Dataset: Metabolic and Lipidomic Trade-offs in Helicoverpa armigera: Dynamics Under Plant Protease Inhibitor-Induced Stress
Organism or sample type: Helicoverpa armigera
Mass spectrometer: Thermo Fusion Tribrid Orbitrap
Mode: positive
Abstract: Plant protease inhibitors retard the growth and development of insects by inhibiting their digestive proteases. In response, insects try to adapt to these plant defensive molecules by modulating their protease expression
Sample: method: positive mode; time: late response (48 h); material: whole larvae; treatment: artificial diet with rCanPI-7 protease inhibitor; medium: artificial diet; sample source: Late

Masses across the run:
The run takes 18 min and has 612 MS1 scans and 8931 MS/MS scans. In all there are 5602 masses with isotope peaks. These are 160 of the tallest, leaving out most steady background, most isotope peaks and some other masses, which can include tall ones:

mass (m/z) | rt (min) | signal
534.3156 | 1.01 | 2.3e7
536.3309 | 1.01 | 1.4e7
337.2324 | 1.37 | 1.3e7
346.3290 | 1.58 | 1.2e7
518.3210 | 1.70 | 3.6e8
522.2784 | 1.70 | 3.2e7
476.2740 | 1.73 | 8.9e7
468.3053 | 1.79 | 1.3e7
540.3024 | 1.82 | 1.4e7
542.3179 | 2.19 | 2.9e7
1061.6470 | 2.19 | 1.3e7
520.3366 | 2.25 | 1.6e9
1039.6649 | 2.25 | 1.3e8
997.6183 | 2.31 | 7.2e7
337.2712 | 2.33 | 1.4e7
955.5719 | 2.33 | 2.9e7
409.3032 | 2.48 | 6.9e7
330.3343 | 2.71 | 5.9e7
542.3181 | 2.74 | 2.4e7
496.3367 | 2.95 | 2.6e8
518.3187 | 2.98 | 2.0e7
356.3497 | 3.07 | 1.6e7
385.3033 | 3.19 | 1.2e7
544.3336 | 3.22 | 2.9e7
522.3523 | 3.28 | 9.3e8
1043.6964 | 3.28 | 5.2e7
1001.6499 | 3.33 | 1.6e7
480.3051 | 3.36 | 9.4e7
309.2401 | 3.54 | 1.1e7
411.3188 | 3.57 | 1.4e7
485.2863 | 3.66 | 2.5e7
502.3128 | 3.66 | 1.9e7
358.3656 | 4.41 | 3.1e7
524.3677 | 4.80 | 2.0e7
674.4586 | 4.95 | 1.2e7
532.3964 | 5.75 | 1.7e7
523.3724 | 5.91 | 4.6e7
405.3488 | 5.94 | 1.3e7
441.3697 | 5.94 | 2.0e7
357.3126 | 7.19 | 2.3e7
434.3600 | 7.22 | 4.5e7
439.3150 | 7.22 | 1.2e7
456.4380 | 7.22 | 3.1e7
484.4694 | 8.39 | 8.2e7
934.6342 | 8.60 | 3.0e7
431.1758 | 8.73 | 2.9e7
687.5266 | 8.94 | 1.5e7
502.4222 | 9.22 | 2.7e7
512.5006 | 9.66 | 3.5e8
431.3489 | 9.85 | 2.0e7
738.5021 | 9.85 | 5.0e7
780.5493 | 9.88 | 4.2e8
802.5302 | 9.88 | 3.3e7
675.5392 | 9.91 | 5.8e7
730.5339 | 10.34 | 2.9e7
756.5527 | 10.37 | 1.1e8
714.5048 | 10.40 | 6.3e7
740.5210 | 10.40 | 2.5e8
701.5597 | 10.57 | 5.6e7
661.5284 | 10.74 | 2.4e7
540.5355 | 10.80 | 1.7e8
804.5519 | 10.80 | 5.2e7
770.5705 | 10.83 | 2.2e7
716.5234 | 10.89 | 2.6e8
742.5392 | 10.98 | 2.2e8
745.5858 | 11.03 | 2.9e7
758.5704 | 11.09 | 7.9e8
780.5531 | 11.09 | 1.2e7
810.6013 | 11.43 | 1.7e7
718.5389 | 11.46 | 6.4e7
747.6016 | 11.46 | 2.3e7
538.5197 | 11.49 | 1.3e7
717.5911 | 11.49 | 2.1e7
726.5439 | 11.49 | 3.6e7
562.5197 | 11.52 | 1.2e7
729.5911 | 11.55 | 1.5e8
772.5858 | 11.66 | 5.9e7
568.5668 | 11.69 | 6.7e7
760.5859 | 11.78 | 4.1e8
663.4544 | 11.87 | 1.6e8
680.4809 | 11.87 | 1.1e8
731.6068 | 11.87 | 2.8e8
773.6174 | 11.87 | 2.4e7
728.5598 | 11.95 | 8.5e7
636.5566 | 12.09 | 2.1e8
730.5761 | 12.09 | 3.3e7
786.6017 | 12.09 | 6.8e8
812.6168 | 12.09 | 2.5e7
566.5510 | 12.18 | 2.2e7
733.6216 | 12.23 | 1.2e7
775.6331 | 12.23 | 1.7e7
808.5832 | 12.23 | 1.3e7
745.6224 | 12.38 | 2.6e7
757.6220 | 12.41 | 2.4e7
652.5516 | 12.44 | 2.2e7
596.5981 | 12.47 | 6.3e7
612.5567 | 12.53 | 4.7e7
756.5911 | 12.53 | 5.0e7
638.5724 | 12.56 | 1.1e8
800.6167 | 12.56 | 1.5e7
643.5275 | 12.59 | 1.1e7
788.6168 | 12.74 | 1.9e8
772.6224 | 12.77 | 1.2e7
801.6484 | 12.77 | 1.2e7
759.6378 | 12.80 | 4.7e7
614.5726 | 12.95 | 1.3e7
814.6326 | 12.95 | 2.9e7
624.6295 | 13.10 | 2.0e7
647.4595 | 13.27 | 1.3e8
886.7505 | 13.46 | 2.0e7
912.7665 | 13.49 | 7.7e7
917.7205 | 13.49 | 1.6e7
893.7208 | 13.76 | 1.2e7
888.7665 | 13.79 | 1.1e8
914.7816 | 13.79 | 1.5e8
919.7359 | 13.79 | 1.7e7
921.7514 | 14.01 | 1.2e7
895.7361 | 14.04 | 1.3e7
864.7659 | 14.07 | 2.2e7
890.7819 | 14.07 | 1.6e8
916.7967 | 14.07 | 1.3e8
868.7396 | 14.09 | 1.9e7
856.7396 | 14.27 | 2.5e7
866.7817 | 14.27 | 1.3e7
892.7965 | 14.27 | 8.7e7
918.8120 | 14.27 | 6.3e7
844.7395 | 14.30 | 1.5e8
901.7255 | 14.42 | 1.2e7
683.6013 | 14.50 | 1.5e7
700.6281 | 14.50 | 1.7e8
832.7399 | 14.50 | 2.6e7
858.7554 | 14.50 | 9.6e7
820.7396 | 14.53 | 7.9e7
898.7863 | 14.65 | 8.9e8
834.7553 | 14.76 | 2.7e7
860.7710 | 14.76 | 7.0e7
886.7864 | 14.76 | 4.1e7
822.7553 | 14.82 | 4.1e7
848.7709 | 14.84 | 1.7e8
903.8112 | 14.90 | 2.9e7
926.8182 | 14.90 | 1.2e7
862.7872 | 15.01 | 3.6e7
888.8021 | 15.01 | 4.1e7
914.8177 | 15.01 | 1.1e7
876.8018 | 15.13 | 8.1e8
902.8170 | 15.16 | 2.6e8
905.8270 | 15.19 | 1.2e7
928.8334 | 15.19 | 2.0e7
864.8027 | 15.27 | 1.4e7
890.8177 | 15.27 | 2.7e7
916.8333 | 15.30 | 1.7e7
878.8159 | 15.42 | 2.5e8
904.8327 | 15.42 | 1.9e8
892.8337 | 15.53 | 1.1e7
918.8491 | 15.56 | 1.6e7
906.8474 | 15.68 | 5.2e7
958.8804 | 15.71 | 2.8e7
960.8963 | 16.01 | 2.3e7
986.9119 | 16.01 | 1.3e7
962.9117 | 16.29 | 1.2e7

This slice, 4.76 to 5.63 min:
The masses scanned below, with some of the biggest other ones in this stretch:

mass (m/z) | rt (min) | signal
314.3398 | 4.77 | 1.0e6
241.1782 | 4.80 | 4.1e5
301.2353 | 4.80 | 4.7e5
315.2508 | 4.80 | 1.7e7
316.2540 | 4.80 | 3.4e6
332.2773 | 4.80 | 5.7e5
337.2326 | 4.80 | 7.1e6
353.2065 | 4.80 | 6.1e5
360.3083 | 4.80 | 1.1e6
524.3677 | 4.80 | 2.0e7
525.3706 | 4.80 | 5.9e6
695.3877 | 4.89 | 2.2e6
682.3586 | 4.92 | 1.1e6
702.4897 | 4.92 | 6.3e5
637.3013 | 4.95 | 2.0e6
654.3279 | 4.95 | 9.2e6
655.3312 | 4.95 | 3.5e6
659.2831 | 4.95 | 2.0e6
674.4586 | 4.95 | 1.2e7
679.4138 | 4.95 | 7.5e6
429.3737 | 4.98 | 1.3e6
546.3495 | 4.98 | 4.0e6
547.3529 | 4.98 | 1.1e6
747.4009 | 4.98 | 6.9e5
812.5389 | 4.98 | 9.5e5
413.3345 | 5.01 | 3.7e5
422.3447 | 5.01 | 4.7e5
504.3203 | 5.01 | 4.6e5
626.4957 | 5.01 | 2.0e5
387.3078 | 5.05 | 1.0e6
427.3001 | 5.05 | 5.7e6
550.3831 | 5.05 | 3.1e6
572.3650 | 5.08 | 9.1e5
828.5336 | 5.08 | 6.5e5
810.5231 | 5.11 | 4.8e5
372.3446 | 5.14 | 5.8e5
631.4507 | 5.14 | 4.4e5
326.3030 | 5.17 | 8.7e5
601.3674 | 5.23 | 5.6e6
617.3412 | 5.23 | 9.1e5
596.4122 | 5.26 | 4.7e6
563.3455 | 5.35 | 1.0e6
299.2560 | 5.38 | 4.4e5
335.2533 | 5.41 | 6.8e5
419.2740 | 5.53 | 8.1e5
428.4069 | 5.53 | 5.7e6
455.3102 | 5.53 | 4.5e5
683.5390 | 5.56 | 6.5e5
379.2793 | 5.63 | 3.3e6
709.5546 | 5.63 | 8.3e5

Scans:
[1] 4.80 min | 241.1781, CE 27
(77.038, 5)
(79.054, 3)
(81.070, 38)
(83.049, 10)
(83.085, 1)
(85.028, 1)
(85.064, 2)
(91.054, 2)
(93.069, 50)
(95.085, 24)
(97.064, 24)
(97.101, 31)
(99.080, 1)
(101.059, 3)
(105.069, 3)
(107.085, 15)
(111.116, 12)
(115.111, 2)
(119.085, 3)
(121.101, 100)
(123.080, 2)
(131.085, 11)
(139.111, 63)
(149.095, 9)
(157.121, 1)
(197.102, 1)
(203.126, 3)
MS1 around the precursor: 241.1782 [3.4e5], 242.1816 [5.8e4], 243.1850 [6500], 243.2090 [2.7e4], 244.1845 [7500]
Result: The ion is C14H25O3+. Confidence 0.93.
Fragment ions: 139.111 = C9H15O+ | 131.085 = C10H11+ | 121.101 = C9H13+ | 111.116 = C8H15+ | 107.085 = C8H11+ | 97.101 = C7H13+ | 97.064 = C6H9O+ | 95.085 = C7H11+ | 93.069 = C7H9+ | 83.049 = C5H7O+ | 81.070 = C6H9+ | 77.038 = C6H5+

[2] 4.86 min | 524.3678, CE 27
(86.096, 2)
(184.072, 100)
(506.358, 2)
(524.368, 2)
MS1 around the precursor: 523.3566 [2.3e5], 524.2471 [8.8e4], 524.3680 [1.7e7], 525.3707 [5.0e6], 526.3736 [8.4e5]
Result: The ion is C26H55NO7P+. Confidence 1.00.
Fragment ions: 524.368 = precursor | 184.072 = C5H15NO4P+

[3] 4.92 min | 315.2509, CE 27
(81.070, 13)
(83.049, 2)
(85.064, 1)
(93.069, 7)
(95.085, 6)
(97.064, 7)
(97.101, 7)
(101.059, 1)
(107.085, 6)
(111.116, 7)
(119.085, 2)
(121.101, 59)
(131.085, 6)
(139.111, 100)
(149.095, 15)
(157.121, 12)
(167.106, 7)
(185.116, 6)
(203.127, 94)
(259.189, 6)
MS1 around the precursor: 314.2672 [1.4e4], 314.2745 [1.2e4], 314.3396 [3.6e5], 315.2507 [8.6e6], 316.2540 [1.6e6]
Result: Putatively Dibutyl sebacate (C18H34O4, [M+H]+): CCCCOC(=O)CCCCCCCCC(=O)OCCCC.
Fragment ions: 259.189 = C14H27O4+ (piece *OC(=O)CCCCCCCCC(=O)OCCCC) | 203.127 = C10H19O4+ | 185.116 = C10H17O3+ | 167.106 = C10H15O2+ | 157.121 = C9H17O2+ (piece *CCCCC(=O)OCCCC) | 149.095 = C10H13O+ | 139.111 = C9H15O+ | 131.085 = C10H11+ | 121.101 = C9H13+ | 119.085 = C9H11+ | 111.116 = C8H15+ | 107.085 = C8H11+ | 101.059 = C5H9O2+ (piece *C(=O)OCCCC) | 97.101 = C7H13+ | 97.064 = C6H9O+ | 95.085 = C7H11+ | 93.069 = C7H9+ | 85.064 = C5H9O+ | 83.049 = C5H7O+ | 81.070 = C6H9+

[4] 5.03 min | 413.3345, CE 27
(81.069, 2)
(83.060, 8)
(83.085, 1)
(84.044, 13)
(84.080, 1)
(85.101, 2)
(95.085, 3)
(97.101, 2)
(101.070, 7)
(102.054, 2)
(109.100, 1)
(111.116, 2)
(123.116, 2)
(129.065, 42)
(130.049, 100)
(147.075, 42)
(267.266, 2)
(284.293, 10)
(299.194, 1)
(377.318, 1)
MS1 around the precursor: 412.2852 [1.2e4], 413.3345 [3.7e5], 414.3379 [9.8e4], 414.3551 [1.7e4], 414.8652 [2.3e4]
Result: Level 2: C23H44N2O4 | [M+H]+ | CCCCCCCCCCCCCCCCCC(=O)NC(CCC(N)=O)C(=O)O Chain isomers are possible.
Fragment ions: 284.293 = C18H38NO+ | 267.266 = C18H35O+ | 147.075 = C5H11N2O3+ | 130.049 = C5H8NO3+ | 129.065 = C5H9N2O2+ | 123.116 = C9H15+ | 109.100 = C8H13+ | 102.054 = C4H8NO2+ | 101.070 = C4H9N2O+ | 97.101 = C7H13+ | 95.085 = C7H11+ | 85.101 = C6H13+ | 84.044 = C4H6NO+ | 83.060 = C4H7N2+ | 81.069 = C6H9+

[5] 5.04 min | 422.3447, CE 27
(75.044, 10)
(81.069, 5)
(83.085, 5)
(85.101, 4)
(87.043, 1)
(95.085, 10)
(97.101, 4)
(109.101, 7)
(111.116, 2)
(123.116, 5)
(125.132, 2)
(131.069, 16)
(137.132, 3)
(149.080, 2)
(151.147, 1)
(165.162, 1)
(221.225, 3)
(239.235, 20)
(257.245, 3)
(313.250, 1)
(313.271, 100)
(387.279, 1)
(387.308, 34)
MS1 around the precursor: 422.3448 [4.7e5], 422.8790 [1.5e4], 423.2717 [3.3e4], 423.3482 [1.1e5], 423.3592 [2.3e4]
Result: Ion C22H48NO6+, likely [M+NH4]+ of C22H44O6; structure open. Confidence 1.00.
Fragment ions: 387.308 = C22H43O5+ (loss of H2O + NH3) | 313.271 = C19H37O3+ | 131.069 = C6H11O3+ | 123.116 = C9H15+ | 109.101 = C8H13+ | 95.085 = C7H11+ | 85.101 = C6H13+ | 83.085 = C6H11+ | 81.069 = C6H9+ | 75.044 = C3H7O2+
Structure candidates for C22H44O6 [M+NH4]+, most likely first: [3-(2,3-dihydroxypropoxy)-2-hydroxypropyl] hexadecanoate, CCCCCCCCCCCCCCCC(=O)OCC(O)COCC(O)CO (0.44) | CC(C)CCCCCCCCCCCCC(=O)OCC(O)COCC(O)CO (0.05) | [2-(2,3-dihydroxypropoxy)-3-hydroxypropyl] hexadecanoate, CCCCCCCCCCCCCCCC(=O)OCC(CO)OCC(O)CO (0.04) | CCCCCCCCCCCCCCCC(=O)OC(CO)COCC(O)CO (in silico) (0.03) | other (0.44)

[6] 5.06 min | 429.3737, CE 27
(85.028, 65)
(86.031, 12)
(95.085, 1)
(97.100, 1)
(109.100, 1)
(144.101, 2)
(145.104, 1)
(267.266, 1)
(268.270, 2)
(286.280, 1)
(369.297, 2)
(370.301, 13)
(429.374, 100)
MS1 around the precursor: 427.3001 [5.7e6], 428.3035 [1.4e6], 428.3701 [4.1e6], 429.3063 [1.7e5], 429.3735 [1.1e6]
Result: Losses from the precursor: C3H9N to 370.301. Formula candidates: C29H49O2+ 0.28.

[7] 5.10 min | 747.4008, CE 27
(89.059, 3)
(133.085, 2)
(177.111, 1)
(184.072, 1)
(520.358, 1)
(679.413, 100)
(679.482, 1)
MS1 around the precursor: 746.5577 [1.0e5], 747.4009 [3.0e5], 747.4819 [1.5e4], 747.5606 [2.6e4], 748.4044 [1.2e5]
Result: Formula candidates: C33H63O18+ 0.27.

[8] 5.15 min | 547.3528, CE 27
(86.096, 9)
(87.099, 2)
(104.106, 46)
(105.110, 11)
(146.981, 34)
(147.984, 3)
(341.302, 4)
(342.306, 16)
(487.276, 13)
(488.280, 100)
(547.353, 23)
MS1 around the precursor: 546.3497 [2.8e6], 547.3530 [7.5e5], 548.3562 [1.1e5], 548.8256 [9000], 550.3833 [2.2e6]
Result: Ion formula probably C26H54NNaO7P+. The selected precursor is its M+1 isotope peak.

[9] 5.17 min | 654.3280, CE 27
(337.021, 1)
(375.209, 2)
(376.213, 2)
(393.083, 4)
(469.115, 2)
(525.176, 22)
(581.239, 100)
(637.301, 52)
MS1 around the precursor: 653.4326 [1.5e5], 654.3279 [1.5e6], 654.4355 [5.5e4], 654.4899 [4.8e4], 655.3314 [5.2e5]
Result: Ion formula probably C33H54NO8P2+. Confidence 0.58.
Fragment ions: 637.301 = C33H51O8P2+ (loss of NH3) | 581.239 = C29H43O8P2+ (loss of C4H11N) | 525.176 = C25H35O8P2+
Structure candidates for C33H50O8P2 [M+NH4]+, most likely first: CC(C)(C)c1ccc(OP2(=O)OCC3(CO2)COP(=O)(Oc2ccc(C(C)(C)C)cc2C(C)(C)C)OC3)c(C(C)(C)C)c1 (0.33) | other (0.67)

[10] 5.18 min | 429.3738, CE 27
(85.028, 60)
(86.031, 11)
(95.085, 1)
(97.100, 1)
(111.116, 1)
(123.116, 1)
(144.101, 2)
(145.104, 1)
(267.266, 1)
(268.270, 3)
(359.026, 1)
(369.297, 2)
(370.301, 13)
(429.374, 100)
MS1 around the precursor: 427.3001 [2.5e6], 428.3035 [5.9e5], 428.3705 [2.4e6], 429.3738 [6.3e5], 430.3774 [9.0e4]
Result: Losses from the precursor: C3H9N to 370.301. Low-mass fragments fit 85.028 C4H5O2+. Formula candidates: C29H49O2+ 0.25.

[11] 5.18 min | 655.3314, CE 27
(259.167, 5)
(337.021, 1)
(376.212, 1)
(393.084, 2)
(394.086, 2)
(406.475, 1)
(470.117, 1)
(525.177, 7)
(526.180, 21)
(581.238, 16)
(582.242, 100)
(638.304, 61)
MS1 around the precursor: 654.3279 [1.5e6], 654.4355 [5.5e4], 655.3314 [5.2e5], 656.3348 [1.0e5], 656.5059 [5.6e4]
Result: Losses from the precursor: NH3 to 638.304. Formula candidates: C38H47N4O4S+ 0.15; C34H47N4O9+ 0.10.

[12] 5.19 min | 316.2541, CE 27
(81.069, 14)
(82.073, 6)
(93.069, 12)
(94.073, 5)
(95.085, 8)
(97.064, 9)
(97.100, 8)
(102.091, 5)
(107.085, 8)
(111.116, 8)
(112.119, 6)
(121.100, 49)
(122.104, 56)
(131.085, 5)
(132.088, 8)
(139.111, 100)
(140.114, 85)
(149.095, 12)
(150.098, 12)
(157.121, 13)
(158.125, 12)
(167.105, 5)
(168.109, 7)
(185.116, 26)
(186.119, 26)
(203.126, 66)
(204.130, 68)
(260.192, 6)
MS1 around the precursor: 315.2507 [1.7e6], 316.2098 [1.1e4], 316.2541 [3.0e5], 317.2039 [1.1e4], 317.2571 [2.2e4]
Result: [M+H]+ of C18H34O4, probably Dibutyl sebacate, CCCCOC(=O)CCCCCCCCC(=O)OCCCC. Confidence 0.76. Class: Fatty Acyls. The selected precursor is its M+1 isotope peak.

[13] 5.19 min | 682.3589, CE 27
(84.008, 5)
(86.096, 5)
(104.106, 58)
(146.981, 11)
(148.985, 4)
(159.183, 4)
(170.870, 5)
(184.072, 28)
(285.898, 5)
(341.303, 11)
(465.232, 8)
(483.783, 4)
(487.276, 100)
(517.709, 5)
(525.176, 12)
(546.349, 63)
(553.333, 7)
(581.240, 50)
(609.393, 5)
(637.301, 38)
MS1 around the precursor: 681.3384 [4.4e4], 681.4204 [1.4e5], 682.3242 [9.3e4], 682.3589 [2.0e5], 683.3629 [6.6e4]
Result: Losses from the precursor: C2H7N to 637.301. Low-mass fragments fit 104.106 C5H14NO+. Commonly read as 104.106 (choline), though other structures fit. Formula candidates: C38H52NO10+ 0.23.

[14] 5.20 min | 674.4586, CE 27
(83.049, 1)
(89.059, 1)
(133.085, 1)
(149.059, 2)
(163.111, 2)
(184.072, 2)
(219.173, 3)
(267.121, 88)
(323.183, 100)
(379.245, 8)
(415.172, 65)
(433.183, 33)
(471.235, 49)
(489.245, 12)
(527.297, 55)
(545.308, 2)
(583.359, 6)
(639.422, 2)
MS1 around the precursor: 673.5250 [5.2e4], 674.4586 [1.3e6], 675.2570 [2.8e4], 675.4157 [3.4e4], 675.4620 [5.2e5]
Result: [M+NH4]+ of C39H60O8, probably CC(C)(C)c1cc(CCC(=O)OCC(CO)(CO)COC(=O)CCc2cc(C(C)(C)C)c(O)c(C(C)(C)C)c2)cc(C(C)(C)C)c1O. Confidence 0.76.
Fragment ions: 489.245 = C27H37O8+ | 433.183 = C23H29O8+ | 379.245 = C22H35O5+ | 323.183 = C18H27O5+ | 267.121 = C14H19O5+
Structure candidates for C39H60O8 [M+NH4]+, most likely first: CC(C)(C)c1cc(CCC(=O)OCC(CO)(CO)COC(=O)CCc2cc(C(C)(C)C)c(O)c(C(C)(C)C)c2)cc(C(C)(C)C)c1O (0.76) | other (0.24)

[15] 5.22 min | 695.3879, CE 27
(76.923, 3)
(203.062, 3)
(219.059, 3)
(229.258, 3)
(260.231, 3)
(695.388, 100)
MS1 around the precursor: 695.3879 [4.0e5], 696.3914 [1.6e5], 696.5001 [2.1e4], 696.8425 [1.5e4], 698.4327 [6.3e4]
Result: Appears at about the same time as scan 14, and together they fit one molecule, C39H60O8, as [M+NH4]+ there and [M+K]+ here. The ion is then C39H60KO8+.

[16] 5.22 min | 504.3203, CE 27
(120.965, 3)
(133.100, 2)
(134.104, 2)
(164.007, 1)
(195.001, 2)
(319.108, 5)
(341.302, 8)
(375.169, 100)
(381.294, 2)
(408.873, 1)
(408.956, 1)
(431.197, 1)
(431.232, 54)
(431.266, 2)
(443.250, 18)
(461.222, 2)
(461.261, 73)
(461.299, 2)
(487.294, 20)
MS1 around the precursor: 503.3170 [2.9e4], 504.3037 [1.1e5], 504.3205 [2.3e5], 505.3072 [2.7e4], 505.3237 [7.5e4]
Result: Tentatively CC(C)(C)c1cc2c(c(C(C)(C)C)c1)OP(=O)(O)Oc1c(cc(C(C)(C)C)cc1C(C)(C)C)C2 (C29H43O4P, [M+NH4]+). Confidence 0.54.
Fragment ions: 487.294 = C29H44O4P+ (loss of NH3) | 431.232 = C25H36O4P+ (loss of C4H11N) | 375.169 = C21H28O4P+ | 319.108 = C17H20O4P+
Structure candidates for C29H43O4P [M+NH4]+, most likely first: CC(C)(C)c1cc2c(c(C(C)(C)C)c1)OP(=O)(O)Oc1c(cc(C(C)(C)C)cc1C(C)(C)C)C2 (0.54) | COP1(=O)Oc2c(cc(C(C)(C)C)cc2C(C)(C)C)-c2cc(C(C)(C)C)cc(C(C)(C)C)c2O1 (0.06) | other (0.40)

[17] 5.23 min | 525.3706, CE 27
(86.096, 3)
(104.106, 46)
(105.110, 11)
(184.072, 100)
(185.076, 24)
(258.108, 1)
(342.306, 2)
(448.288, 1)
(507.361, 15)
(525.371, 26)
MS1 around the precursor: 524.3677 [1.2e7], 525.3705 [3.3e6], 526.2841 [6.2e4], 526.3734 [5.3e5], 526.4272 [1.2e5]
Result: The ion is C26H55NO7P+. The selected precursor is its M+1 isotope peak. Confidence 0.95.

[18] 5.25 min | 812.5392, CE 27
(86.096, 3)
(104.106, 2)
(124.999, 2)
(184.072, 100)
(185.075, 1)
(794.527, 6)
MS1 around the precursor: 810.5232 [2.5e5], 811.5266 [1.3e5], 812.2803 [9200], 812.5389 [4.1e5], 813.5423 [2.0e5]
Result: The ion is C44H79NO10P+. Confidence 0.97. Class: Glycerophospholipids.
Fragment ions: 794.527 = C44H77NO9P+ (loss of H2O) | 184.072 = C5H15NO4P+

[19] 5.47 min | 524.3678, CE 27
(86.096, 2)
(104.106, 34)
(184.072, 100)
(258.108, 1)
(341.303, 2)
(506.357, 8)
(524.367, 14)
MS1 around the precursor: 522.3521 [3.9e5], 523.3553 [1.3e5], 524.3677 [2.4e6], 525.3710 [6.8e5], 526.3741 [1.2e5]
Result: C26H54NO7P, seen as [M+H]+: LPC 18:0.
Fragment ions: 524.367 = precursor | 506.357 = C26H53NO6P+ (loss of H2O) | 341.303 = C21H41O3+ | 258.108 = C8H21NO6P+ | 184.072 = C5H15NO4P+ | 104.106 = C5H14NO+

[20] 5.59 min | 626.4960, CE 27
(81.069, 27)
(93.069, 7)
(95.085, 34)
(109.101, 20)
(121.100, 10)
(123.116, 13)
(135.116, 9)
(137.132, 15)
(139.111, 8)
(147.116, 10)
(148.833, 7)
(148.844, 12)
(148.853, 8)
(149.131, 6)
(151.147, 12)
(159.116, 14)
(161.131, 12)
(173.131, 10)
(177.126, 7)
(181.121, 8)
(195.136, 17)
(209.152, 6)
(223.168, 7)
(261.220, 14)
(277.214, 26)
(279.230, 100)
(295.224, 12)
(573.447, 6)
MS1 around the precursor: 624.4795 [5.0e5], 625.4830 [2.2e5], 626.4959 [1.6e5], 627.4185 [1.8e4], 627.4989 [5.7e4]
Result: Low-mass fragments fit 109.101 C8H13+, 95.085 C7H11+. Formula candidates: C36H68NO7+ 0.26; C43H64NO2+ 0.11.

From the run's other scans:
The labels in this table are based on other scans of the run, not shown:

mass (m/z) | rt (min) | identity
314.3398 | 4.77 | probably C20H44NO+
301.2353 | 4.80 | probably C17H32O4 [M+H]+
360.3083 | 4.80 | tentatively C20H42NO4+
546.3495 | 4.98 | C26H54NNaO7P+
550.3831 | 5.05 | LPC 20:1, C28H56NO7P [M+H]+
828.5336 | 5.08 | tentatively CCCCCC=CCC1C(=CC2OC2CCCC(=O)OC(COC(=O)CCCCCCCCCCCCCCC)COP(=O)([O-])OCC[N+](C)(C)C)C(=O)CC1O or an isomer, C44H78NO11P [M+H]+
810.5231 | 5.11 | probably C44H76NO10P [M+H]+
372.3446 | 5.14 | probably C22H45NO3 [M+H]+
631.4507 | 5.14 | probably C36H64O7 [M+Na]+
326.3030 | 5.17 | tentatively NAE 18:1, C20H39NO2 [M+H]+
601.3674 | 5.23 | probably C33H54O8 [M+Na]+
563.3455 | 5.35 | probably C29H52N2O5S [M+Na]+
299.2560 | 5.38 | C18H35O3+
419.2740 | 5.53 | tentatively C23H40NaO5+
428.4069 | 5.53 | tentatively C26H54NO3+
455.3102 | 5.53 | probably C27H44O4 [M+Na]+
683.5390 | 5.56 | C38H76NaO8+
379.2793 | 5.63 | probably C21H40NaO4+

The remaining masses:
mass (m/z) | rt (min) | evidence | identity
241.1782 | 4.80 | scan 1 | C14H25O3+
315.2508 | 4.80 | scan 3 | putatively Dibutyl sebacate, C18H34O4 [M+H]+, usually a lab contaminant
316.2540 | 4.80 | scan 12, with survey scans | probably an isotope peak of 315.2508
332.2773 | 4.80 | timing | probably [M+NH4]+ of the molecule that gives 315.2508 (putatively Dibutyl sebacate), usually a lab contaminant
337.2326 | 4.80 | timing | probably [M+Na]+ of the molecule that gives 315.2508 (putatively Dibutyl sebacate), usually a lab contaminant
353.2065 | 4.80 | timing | probably [M+K]+ of the molecule that gives 315.2508 (putatively Dibutyl sebacate), usually a lab contaminant
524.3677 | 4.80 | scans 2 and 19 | putatively LPC 18:0, C26H54NO7P [M+H]+
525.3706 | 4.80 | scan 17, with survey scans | probably an isotope peak of 524.3677
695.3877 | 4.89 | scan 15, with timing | probably [M+K]+ of the molecule that gives 674.4586 (C39H60O8), usually a lab contaminant
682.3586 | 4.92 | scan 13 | unlabelled
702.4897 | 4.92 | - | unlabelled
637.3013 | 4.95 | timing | probably [M+H]+ of the molecule that gives 654.3279 (tentatively C33H50O8P2)
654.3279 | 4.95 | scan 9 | tentatively C33H54NO8P2+, which with 637.3013 and 659.2831 fits [M+NH4]+ of C33H50O8P2
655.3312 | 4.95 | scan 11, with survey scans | probably an isotope peak of 654.3279
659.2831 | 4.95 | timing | probably [M+Na]+ of the molecule that gives 654.3279 (tentatively C33H50O8P2)
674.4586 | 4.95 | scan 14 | likely CC(C)(C)c1cc(CCC(=O)OCC(CO)(CO)COC(=O)CCc2cc(C(C)(C)C)c(O)c(C(C)(C)C)c2)cc(C(C)(C)C)c1O, C39H60O8 [M+NH4]+, usually a lab contaminant
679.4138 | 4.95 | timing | probably [M+Na]+ of the molecule that gives 674.4586 (C39H60O8), usually a lab contaminant
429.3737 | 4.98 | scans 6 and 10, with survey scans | probably an isotope peak of 428.3704
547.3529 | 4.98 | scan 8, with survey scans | probably an isotope peak of 546.3495
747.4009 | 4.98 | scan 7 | unlabelled
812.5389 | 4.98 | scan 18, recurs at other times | C44H79NO10P+ (perhaps background, or a peak's tail)
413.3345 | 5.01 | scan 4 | putatively CCCCCCCCCCCCCCCCCC(=O)NC(CCC(N)=O)C(=O)O or an isomer, C23H44N2O4 [M+H]+
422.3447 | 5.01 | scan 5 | probably C22H44O6 [M+NH4]+
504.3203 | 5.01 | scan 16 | tentatively CC(C)(C)c1cc2c(c(C(C)(C)C)c1)OP(=O)(O)Oc1c(cc(C(C)(C)C)cc1C(C)(C)C)C2, C29H43O4P [M+NH4]+, usually a lab contaminant
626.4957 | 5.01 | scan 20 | unlabelled
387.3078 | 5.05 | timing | probably [M+H-H2O]+ of the molecule that gives 422.3447 (C22H44O6)
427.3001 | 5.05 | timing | probably [M+Na]+ of the molecule that gives 422.3447 (C22H44O6)
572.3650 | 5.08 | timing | probably [M+Na]+ of the molecule that gives 550.3831 (LPC 20:1)
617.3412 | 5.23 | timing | probably [M+K]+ of the molecule that gives 601.3674 (C33H54O8)
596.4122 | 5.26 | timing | probably [M+NH4]+ of the molecule that gives 601.3674 (C33H54O8)
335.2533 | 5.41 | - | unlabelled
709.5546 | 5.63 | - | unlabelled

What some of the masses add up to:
- At 4.80 min, 4 masses probably come from one molecule, putatively Dibutyl sebacate (C18H34O4), usually a lab contaminant: 315.2508 [M+H]+, 337.2326 [M+Na]+, 332.2773 [M+NH4]+ and 353.2065 [M+K]+.
- At 4.95 min, 3 masses probably come from one molecule, likely CC(C)(C)c1cc(CCC(=O)OCC(CO)(CO)COC(=O)CCc2cc(C(C)(C)C)c(O)c(C(C)(C)C)c2)cc(C(C)(C)C)c1O (C39H60O8), usually a lab contaminant: 674.4586 [M+NH4]+, 679.4138 [M+Na]+ and 695.3877 [M+K]+.
- At 4.95 min, 3 masses probably come from one molecule, C33H50O8P2: 654.3279 [M+NH4]+, 637.3013 [M+H]+ and 659.2831 [M+Na]+.
- At 5.01 min, 3 masses probably come from one molecule, C22H44O6: 422.3447 [M+NH4]+, 427.3001 [M+Na]+ and 387.3078 [M+H-H2O]+.
- At 5.05 min, 2 masses probably come from one molecule, LPC 20:1 (C28H56NO7P): 550.3831 [M+H]+ and 572.3650 [M+Na]+.
- At 5.23 min, 3 masses probably come from one molecule, C33H54O8: 601.3674 [M+Na]+, 596.4122 [M+NH4]+ and 617.3412 [M+K]+.